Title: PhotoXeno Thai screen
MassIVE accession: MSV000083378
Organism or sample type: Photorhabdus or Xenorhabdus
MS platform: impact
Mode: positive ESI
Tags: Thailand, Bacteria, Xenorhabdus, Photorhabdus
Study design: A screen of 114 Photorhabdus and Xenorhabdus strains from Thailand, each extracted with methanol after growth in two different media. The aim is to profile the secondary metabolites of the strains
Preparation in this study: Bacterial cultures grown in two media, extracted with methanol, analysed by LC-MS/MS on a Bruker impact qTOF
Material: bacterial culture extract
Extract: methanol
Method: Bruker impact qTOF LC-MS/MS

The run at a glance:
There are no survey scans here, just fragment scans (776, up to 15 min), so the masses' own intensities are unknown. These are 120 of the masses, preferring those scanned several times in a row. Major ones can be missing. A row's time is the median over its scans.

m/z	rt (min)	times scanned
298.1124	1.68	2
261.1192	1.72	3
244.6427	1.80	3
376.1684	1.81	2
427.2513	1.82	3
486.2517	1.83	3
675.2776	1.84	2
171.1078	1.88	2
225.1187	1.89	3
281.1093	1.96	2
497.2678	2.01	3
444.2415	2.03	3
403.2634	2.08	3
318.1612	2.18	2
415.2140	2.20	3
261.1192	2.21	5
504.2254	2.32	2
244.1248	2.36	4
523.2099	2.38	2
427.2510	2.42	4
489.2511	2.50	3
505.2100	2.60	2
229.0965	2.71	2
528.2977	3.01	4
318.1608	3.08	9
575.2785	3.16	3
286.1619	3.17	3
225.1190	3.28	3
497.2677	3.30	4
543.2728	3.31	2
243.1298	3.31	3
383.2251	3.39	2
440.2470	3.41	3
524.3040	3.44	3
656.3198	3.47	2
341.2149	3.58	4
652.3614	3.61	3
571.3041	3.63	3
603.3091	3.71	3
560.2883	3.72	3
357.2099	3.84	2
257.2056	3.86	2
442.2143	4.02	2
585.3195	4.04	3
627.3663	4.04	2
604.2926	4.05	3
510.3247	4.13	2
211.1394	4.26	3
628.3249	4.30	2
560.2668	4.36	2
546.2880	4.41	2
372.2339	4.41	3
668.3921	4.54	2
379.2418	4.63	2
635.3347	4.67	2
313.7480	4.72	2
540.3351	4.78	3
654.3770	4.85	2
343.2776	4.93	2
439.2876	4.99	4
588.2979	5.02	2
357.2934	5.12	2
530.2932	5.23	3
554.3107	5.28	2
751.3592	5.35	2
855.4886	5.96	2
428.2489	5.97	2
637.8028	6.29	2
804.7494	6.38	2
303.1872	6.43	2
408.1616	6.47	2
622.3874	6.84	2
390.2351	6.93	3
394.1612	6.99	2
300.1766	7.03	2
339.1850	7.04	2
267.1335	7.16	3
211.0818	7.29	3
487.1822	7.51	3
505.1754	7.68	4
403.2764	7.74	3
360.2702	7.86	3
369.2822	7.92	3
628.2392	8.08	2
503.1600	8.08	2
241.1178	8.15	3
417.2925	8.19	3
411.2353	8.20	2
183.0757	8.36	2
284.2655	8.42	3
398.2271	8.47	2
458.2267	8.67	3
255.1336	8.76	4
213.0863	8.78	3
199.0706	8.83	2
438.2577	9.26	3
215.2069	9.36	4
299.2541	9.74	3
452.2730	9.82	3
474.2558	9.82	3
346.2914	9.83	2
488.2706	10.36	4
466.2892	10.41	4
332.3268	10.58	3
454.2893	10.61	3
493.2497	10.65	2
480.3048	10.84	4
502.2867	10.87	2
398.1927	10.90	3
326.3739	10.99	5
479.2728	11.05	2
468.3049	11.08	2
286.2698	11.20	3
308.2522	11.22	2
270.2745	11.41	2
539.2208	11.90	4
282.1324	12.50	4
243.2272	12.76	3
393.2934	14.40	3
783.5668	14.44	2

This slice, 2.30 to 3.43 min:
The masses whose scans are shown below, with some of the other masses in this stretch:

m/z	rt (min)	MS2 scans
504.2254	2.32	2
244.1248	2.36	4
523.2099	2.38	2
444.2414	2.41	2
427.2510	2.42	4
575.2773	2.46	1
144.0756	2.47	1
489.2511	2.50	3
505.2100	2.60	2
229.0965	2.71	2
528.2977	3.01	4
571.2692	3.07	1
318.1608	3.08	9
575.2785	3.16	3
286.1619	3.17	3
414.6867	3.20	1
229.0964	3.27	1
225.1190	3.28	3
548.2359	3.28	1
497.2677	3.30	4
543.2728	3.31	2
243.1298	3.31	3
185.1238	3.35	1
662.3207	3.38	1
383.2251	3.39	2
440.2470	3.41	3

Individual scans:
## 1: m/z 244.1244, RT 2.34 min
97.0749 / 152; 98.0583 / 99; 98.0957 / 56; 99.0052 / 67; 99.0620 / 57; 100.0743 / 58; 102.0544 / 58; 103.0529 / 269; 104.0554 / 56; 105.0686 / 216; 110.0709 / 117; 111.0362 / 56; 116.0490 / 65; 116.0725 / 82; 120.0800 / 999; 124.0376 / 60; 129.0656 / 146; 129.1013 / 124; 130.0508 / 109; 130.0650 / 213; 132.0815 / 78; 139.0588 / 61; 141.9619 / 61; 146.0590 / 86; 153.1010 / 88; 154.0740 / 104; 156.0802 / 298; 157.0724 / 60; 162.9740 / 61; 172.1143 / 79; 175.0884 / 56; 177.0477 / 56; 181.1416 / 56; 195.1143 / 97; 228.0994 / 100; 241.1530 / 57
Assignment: Tentative composition C5H18N5O6+. Possibly formed in the source. Some main peaks are unassigned, so the spectrum may be mixed.

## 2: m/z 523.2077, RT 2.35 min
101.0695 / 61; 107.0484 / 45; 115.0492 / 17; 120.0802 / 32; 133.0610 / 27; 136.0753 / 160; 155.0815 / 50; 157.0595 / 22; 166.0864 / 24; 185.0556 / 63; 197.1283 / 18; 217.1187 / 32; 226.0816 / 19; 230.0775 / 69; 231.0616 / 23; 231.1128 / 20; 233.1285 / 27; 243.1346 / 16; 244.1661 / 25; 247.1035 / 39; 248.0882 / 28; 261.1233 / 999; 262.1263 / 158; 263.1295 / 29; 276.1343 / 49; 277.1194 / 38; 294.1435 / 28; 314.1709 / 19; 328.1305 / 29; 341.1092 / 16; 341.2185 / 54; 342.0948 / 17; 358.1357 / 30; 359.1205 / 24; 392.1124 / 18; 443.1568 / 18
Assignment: Likely formula C22H30N6O9 ([M+H]+, ion C22H31N6O9+).
Peaks: 101.0695: C4H9N2O+; 107.0484: C7H7O+; 136.0753: C8H10NO+; 155.0815: C7H11N2O2+
Structure candidates for C22H30N6O9 [M+H]+, most likely first: NC(=O)CCC(NC(=O)C(CC(=O)O)NC(=O)C(N)CC(N)=O)C(=O)NC(Cc1ccccc1)C(=O)O (in silico) 0.15; not listed 0.85

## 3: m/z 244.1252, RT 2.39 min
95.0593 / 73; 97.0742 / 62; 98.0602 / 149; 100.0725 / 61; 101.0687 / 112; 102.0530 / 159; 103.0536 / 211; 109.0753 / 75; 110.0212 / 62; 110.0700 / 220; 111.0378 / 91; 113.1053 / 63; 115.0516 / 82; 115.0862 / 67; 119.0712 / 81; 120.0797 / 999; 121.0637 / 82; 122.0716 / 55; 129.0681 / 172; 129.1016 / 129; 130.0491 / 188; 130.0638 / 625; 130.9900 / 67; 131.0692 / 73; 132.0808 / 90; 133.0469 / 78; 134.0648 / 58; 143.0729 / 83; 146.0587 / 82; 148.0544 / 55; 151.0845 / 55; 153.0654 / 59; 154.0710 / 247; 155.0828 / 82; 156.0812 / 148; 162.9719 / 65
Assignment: Fragments with one fitting formula: 115.0862 C5H11N2O+, 113.1053 C6H13N2+, 102.0530 C4H8NO2+, 101.0687 C4H9N2O+.

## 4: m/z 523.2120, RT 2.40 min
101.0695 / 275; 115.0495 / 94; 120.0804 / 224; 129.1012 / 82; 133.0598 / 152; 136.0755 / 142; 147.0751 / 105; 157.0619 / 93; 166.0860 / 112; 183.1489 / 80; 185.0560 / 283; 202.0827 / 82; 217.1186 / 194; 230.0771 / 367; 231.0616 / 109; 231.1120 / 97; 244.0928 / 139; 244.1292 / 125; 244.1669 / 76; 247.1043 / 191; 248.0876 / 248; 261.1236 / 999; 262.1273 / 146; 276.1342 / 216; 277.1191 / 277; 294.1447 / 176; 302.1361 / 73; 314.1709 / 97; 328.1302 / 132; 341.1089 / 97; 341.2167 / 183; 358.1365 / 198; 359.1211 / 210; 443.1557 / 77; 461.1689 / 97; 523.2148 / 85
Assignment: Likely formula C22H30N6O9 ([M+H]+, ion C22H31N6O9+).
Peaks: 101.0695: C4H9N2O+; 115.0495: C4H7N2O2+; 129.1012: C6H13N2O+; 133.0598: C4H9N2O3+; 136.0755: C8H10NO+; 147.0751: C5H11N2O3+; 166.0860: C9H12NO2+; 183.1489: C10H19N2O+; 231.1120: C13H15N2O2+; 443.1557: C21H23N4O7+; 461.1689: C21H25N4O8+ loss of CH6N2O; 523.2148: C22H31N6O9+ precursor
Structure candidates for C22H30N6O9 [M+H]+, most likely first: NC(=O)CCC(NC(=O)C(CC(=O)O)NC(=O)C(N)CC(N)=O)C(=O)NC(Cc1ccccc1)C(=O)O (in silico) 0.15; not listed 0.85

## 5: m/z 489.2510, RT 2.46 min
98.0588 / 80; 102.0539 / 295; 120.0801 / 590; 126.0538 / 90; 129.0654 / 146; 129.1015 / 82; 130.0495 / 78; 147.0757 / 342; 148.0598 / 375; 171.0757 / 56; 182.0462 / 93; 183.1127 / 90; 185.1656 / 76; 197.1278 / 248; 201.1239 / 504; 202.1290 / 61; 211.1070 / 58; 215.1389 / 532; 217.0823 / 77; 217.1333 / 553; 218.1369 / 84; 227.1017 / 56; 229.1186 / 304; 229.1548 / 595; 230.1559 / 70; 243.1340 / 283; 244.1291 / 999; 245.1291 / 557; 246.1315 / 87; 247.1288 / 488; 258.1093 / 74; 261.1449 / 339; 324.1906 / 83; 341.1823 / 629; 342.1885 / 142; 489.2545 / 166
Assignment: Composition C21H37N4O9+; not identified further. Likely class: Polypeptides.
Peaks: 98.0588: C5H8NO+; 102.0539: C4H8NO2+; 126.0538: C6H8NO2+; 129.0654: C5H9N2O2+; 129.1015: C6H13N2O+; 130.0495: C5H8NO3+; 147.0757: C5H11N2O3+; 148.0598: C5H10NO4+; 171.0757: C7H11N2O3+; 183.1127: C9H15N2O2+; 185.1656: C10H21N2O+; 197.1278: C10H17N2O2+; 211.1070: C10H15N2O3+; 215.1389: C10H19N2O3+; 217.1333: C13H17N2O+; 227.1017: C10H15N2O4+; 324.1906: C16H26N3O4+; 489.2545: C21H37N4O9+ precursor

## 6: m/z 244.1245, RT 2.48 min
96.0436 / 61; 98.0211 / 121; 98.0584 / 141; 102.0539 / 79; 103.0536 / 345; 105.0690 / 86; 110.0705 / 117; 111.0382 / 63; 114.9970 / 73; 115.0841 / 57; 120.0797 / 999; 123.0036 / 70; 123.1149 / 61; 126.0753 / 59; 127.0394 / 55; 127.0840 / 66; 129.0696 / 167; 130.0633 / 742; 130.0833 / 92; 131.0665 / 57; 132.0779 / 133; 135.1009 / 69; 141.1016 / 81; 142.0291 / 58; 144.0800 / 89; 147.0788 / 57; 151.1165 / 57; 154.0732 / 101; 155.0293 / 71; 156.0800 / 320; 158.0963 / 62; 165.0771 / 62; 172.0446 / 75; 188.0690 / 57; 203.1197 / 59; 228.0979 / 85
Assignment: Fragments with one fitting formula: 115.0841 C5H11N2O+, 102.0539 C4H8NO2+.

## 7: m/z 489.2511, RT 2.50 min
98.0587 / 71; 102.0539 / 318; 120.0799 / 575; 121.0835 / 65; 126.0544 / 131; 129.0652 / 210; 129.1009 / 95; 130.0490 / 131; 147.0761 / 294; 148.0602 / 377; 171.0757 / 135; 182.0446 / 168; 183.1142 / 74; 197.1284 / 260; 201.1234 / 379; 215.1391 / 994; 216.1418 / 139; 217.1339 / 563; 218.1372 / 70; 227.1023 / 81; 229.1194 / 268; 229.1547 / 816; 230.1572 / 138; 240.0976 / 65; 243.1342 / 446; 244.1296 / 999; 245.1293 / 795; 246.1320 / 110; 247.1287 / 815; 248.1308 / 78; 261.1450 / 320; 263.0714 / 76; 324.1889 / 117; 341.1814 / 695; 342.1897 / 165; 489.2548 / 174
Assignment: Composition C21H37N4O9+; not identified further. A better scan would help confirm this.
Peaks: 98.0587: C5H8NO+; 102.0539: C4H8NO2+; 126.0544: C6H8NO2+; 129.0652: C5H9N2O2+; 129.1009: C6H13N2O+; 130.0490: C5H8NO3+; 147.0761: C5H11N2O3+; 148.0602: C5H10NO4+; 171.0757: C7H11N2O3+; 182.0446: C8H8NO4+; 183.1142: C14H15+; 197.1284: C10H17N2O2+; 201.1234: C9H17N2O3+; 215.1391: C10H19N2O3+; 217.1339: C13H17N2O+; 227.1023: C10H15N2O4+; 324.1889: C16H26N3O4+; 342.1897: C17H28NO6+; 489.2548: C21H37N4O9+ precursor

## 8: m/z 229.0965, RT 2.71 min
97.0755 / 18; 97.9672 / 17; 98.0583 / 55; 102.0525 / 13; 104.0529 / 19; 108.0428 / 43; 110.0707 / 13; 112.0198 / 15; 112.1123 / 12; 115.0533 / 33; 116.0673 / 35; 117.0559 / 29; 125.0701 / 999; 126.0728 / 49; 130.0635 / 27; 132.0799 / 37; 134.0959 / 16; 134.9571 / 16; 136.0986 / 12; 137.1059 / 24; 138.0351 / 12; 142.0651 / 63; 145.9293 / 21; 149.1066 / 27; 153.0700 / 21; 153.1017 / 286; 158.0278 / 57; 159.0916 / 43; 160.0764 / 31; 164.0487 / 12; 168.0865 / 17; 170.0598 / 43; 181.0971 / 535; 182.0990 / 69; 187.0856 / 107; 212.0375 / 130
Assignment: Likely formula C10H16N2O2S ([M+H]+, ion C10H17N2O2S+). A better scan would help confirm this.
Peaks: 98.0583: C5H8NO+; 108.0428: C6H6NO+; 125.0701: C6H9N2O+; 142.0651: C10H8N+; 153.1017: C8H13N2O+ loss of C2H4OS; 158.0278: C6H8NO2S+ loss of C4H9N; 159.0916: C10H11N2+; 181.0971: C9H13N2O2+ loss of CH4S
Structure candidates for C10H16N2O2S [M+H]+, most likely first: cyclo(methionylpropyl), CSCCC1NC(=O)C2CCCN2C1=O 0.38; not listed 0.62

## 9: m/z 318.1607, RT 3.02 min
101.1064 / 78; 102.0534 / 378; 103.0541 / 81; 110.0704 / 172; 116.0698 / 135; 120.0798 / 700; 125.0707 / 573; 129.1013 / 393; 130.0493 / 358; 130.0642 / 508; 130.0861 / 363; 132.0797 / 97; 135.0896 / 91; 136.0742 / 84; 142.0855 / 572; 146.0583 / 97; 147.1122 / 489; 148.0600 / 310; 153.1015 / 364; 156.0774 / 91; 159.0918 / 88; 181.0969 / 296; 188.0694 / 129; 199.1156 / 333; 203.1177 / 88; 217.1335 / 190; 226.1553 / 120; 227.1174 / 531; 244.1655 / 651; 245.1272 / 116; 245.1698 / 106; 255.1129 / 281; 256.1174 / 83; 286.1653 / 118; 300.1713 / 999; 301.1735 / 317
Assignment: Tentative composition C13H24N3O6+.
Peaks: 101.1064: C5H13N2+; 102.0534: C4H8NO2+; 110.0704: C5H8N3+; 116.0698: C5H10NO2+; 125.0707: C6H9N2O+; 129.1013: C6H13N2O+; 130.0493: C5H8NO3+; 130.0642: C9H8N+; 130.0861: C6H12NO2+; 132.0797: C9H10N+; 135.0896: C8H11N2+; 136.0742: C8H10NO+; 142.0855: C7H12NO2+; 146.0583: C9H8NO+; 147.1122: C6H15N2O2+; 148.0600: C5H10NO4+; 153.1015: C8H13N2O+; 159.0918: C10H11N2+; 181.0969: C9H13N2O2+; 188.0694: C11H10NO2+; 203.1177: C12H15N2O+; 226.1553: C11H20N3O2+ loss of C2H4O4; 244.1655: C11H22N3O3+ loss of C2H2O3

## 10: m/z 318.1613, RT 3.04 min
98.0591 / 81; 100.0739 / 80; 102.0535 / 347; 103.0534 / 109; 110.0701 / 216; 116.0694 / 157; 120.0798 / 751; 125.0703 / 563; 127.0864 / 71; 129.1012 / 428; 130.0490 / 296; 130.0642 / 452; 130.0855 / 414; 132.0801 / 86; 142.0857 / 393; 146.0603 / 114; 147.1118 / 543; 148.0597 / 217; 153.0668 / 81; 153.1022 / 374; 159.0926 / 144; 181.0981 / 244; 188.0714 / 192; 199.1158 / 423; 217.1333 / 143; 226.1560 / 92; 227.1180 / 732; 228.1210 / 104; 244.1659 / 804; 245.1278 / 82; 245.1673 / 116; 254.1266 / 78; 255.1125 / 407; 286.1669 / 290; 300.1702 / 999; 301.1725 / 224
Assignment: Tentative composition C13H24N3O6+.
Peaks: 98.0591: C5H8NO+; 100.0739: C5H10NO+; 102.0535: C4H8NO2+; 103.0534: C8H7+; 110.0701: C5H8N3+; 116.0694: C5H10NO2+; 125.0703: C6H9N2O+; 127.0864: C6H11N2O+; 129.1012: C6H13N2O+; 130.0490: C5H8NO3+; 130.0642: C9H8N+; 130.0855: C6H12NO2+; 132.0801: C9H10N+; 142.0857: C7H12NO2+; 146.0603: C9H8NO+; 147.1118: C6H15N2O2+; 148.0597: C5H10NO4+; 153.0668: C7H9N2O2+; 153.1022: C8H13N2O+; 159.0926: C10H11N2+; 181.0981: C9H13N2O2+; 188.0714: C11H10NO2+; 226.1560: C11H20N3O2+ loss of C2H4O4; 244.1659: C11H22N3O3+ loss of C2H2O3

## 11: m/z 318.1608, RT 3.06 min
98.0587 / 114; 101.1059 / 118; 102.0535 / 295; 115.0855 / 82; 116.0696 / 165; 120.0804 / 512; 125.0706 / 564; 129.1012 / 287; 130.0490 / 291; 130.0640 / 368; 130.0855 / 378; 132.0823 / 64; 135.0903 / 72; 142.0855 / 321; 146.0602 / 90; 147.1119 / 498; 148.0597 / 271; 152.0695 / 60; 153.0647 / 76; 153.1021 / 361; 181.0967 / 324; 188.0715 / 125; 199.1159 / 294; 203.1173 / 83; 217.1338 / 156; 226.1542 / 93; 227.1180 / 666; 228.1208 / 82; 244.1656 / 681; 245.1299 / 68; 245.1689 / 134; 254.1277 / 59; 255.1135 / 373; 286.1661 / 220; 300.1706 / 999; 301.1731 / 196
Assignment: Tentative composition C13H24N3O6+.
Peaks: 98.0587: C5H8NO+; 101.1059: C5H13N2+; 102.0535: C4H8NO2+; 115.0855: C5H11N2O+; 116.0696: C5H10NO2+; 125.0706: C6H9N2O+; 129.1012: C6H13N2O+; 130.0490: C5H8NO3+; 130.0640: C9H8N+; 130.0855: C6H12NO2+; 135.0903: C8H11N2+; 142.0855: C7H12NO2+; 146.0602: C9H8NO+; 147.1119: C6H15N2O2+; 148.0597: C5H10NO4+; 152.0695: C8H10NO2+; 153.0647: C7H9N2O2+; 153.1021: C8H13N2O+; 181.0967: C9H13N2O2+; 188.0715: C11H10NO2+; 203.1173: C12H15N2O+; 226.1542: C11H20N3O2+ loss of C2H4O4; 244.1656: C11H22N3O3+ loss of C2H2O3

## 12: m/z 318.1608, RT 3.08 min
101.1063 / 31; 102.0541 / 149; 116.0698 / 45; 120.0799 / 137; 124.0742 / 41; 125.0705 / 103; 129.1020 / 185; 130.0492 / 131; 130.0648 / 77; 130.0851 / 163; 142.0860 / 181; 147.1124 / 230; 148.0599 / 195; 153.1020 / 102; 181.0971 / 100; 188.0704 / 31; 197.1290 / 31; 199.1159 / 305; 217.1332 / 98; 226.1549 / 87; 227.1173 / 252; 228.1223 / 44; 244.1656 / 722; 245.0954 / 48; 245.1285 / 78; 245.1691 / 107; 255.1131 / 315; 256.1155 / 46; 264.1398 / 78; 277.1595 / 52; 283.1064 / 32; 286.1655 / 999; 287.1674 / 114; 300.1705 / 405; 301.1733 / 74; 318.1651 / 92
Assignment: Tentative composition C13H24N3O6+. The call may need more than this one scan.

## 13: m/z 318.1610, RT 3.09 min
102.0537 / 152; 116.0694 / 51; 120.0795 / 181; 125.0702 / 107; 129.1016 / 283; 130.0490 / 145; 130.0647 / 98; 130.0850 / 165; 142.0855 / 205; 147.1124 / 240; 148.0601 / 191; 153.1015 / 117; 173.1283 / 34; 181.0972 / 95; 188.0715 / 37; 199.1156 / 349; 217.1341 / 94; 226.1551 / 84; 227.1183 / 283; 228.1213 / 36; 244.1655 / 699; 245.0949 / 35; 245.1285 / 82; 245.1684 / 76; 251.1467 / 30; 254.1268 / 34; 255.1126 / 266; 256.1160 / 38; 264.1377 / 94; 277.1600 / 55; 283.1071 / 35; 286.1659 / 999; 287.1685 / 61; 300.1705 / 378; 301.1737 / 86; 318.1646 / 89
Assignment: Tentative composition C13H24N3O6+. The call may need more than this one scan.
Peaks: 102.0537: C4H8NO2+; 116.0694: C5H10NO2+; 125.0702: C6H9N2O+; 129.1016: C6H13N2O+; 130.0490: C5H8NO3+; 130.0647: C9H8N+; 130.0850: C6H12NO2+; 142.0855: C7H12NO2+; 147.1124: C6H15N2O2+; 148.0601: C5H10NO4+; 153.1015: C8H13N2O+; 181.0972: C9H13N2O2+; 226.1551: C11H20N3O2+ loss of C2H4O4; 244.1655: C11H22N3O3+ loss of C2H2O3; 318.1646: C13H24N3O6+ precursor

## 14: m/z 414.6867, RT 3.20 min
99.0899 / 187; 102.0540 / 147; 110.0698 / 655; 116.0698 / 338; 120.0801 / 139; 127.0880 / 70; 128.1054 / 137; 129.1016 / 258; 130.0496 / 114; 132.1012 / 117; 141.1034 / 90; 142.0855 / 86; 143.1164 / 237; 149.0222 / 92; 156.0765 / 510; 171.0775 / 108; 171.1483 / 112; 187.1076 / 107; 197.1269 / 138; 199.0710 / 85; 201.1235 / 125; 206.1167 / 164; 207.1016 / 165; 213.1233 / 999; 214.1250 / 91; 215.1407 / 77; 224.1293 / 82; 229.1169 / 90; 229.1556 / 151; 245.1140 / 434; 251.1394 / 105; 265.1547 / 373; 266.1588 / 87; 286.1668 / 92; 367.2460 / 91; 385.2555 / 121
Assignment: Fragments with one fitting formula: 116.0698 C5H10NO2+, 102.0540 C4H8NO2+, 99.0899 C5H11N2+.

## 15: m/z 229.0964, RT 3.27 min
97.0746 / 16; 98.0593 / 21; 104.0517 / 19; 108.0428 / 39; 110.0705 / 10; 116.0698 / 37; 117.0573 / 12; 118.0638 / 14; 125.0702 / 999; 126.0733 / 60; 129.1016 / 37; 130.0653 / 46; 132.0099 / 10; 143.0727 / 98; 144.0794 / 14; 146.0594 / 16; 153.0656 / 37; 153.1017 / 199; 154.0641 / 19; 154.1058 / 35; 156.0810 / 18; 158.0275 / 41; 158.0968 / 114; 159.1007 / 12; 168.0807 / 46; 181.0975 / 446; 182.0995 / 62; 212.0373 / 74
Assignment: [M+H]+ of C10H16N2O2S; a weak lead is cyclo(methionylpropyl), CSCCC1NC(=O)C2CCCN2C1=O or something close to it.
Peaks: 125.0702: C6H9N2O+; 130.0653: C9H8N+; 153.1017: C8H13N2O+ loss of C2H4OS; 158.0275: C6H8NO2S+ loss of C4H9N; 181.0975: C9H13N2O2+ loss of CH4S

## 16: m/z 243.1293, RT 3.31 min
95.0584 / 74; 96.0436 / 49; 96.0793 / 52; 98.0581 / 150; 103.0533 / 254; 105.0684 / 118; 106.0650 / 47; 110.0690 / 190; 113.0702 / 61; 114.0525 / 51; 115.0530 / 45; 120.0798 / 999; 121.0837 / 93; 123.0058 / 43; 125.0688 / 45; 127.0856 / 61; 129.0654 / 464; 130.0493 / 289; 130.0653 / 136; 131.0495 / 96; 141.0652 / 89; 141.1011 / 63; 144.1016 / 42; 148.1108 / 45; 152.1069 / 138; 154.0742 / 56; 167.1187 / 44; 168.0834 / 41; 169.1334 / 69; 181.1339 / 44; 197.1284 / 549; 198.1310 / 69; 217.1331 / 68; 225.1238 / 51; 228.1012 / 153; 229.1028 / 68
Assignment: Likely formula C11H18N2O4 ([M+H]+, ion C11H19N2O4+). A better scan would help confirm this.
Peaks: 95.0584: C5H7N2+; 96.0436: C5H6NO+; 96.0793: C6H10N+; 98.0581: C5H8NO+; 103.0533: C8H7+; 105.0684: C8H9+; 106.0650: C7H8N+; 113.0702: C5H9N2O+; 114.0525: C5H8NO2+; 115.0530: C9H7+; 125.0688: C6H9N2O+; 127.0856: C6H11N2O+; 129.0654: C5H9N2O2+; 130.0493: C5H8NO3+; 130.0653: C9H8N+; 131.0495: C9H7O+; 141.0652: C6H9N2O2+; 141.1011: C7H13N2O+; 144.1016: C7H14NO2+ loss of C4H5NO2; 148.1108: C10H14N+ loss of CH5NO4; 152.1069: C9H14NO+ loss of C2H5NO3; 167.1187: C9H15N2O+ loss of C2H4O3; 169.1334: C9H17N2O+ loss of C2H2O3; 181.1339: C10H17N2O+ loss of CH2O3; 197.1284: C10H17N2O2+ loss of CH2O2; 225.1238: C11H17N2O3+ loss of H2O

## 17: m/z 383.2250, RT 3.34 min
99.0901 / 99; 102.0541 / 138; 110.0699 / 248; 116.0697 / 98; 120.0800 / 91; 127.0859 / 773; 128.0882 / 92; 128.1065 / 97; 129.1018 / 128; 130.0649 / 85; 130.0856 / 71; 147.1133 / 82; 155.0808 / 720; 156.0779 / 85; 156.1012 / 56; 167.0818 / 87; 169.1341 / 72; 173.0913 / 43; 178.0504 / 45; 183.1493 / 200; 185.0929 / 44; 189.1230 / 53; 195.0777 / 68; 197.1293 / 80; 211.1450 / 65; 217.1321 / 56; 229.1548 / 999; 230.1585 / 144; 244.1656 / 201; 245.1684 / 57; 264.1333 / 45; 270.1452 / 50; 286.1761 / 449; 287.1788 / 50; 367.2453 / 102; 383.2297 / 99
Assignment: Likely formula C18H30N4O5 ([M+H]+, ion C18H31N4O5+). Likely class: Polypeptides.
Peaks: 99.0901: C5H11N2+; 102.0541: C4H8NO2+; 110.0699: C5H8N3+; 116.0697: C5H10NO2+; 127.0859: C6H11N2O+; 128.1065: C7H14NO+; 129.1018: C6H13N2O+; 130.0649: C9H8N+; 130.0856: C6H12NO2+; 147.1133: C6H15N2O2+; 155.0808: C7H11N2O2+; 156.1012: C8H14NO2+; 167.0818: C8H11N2O2+; 169.1341: C9H17N2O+; 173.0913: C7H13N2O3+; 178.0504: C9H8NO3+; 183.1493: C10H19N2O+; 189.1230: C8H17N2O3+; 217.1321: C13H17N2O+; 264.1333: C13H18N3O3+; 286.1761: C13H24N3O4+ loss of C5H7NO; 383.2297: C18H31N4O5+ precursor

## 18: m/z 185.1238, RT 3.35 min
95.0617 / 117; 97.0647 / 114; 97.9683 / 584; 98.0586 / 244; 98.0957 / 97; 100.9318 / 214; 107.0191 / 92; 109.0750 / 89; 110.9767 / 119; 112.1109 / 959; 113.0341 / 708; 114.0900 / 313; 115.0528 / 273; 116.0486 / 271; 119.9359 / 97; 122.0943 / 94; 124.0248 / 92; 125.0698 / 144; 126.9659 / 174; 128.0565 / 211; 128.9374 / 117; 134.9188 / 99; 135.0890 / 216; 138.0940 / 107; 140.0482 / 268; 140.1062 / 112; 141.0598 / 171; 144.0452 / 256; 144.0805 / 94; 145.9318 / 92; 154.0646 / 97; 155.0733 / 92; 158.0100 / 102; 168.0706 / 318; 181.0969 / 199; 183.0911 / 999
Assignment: Fragments with one fitting formula: 112.1109 C7H14N+.

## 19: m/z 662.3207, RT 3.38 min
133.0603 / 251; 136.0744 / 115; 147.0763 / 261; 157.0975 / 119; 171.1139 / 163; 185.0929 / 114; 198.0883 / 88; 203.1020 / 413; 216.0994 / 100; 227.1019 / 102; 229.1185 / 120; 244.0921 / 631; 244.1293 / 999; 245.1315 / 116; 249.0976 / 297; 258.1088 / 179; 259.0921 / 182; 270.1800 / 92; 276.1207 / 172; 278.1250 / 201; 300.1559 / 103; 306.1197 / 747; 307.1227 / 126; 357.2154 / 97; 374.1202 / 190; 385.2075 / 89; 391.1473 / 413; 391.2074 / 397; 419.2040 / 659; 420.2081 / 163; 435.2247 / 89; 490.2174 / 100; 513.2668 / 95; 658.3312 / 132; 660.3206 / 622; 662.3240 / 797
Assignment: Likely formula C29H43N9O9 ([M+H]+, ion C29H44N9O9+). Likely class: Polypeptides.
Peaks: 133.0603: C4H9N2O3+; 136.0744: C8H10NO+; 147.0763: C5H11N2O3+; 157.0975: C7H13N2O2+; 171.1139: C13H15+

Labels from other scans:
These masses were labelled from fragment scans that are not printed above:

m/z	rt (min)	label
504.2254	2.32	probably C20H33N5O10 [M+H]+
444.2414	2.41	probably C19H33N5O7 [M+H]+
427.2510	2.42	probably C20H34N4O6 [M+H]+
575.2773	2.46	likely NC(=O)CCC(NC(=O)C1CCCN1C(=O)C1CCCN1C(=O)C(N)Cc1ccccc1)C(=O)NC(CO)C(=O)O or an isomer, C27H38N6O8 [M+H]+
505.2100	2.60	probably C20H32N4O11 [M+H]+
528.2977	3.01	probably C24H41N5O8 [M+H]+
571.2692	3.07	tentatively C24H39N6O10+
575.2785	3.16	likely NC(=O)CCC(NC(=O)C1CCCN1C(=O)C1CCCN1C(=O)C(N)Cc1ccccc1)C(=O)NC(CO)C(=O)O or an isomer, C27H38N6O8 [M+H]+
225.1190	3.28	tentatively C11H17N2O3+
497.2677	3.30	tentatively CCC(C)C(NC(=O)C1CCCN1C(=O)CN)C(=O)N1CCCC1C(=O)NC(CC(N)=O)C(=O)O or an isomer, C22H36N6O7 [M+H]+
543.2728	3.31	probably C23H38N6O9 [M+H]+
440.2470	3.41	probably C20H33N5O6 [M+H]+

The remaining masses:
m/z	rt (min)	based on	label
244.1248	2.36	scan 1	tentatively C5H18N5O6+ (the spectrum may be mixed)
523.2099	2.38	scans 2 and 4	probably C22H30N6O9 [M+H]+
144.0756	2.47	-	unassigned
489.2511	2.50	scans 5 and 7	C21H37N4O9+
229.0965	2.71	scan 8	probably C10H16N2O2S [M+H]+
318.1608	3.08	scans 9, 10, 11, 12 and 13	tentatively C13H24N3O6+
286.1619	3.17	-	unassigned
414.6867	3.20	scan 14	unassigned
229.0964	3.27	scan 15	tentatively cyclo(methionylpropyl) or an isomer, C10H16N2O2S [M+H]+
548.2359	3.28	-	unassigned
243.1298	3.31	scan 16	probably C11H18N2O4 [M+H]+
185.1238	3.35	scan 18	unassigned
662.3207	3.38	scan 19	probably C29H43N9O9 [M+H]+
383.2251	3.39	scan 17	probably C18H30N4O5 [M+H]+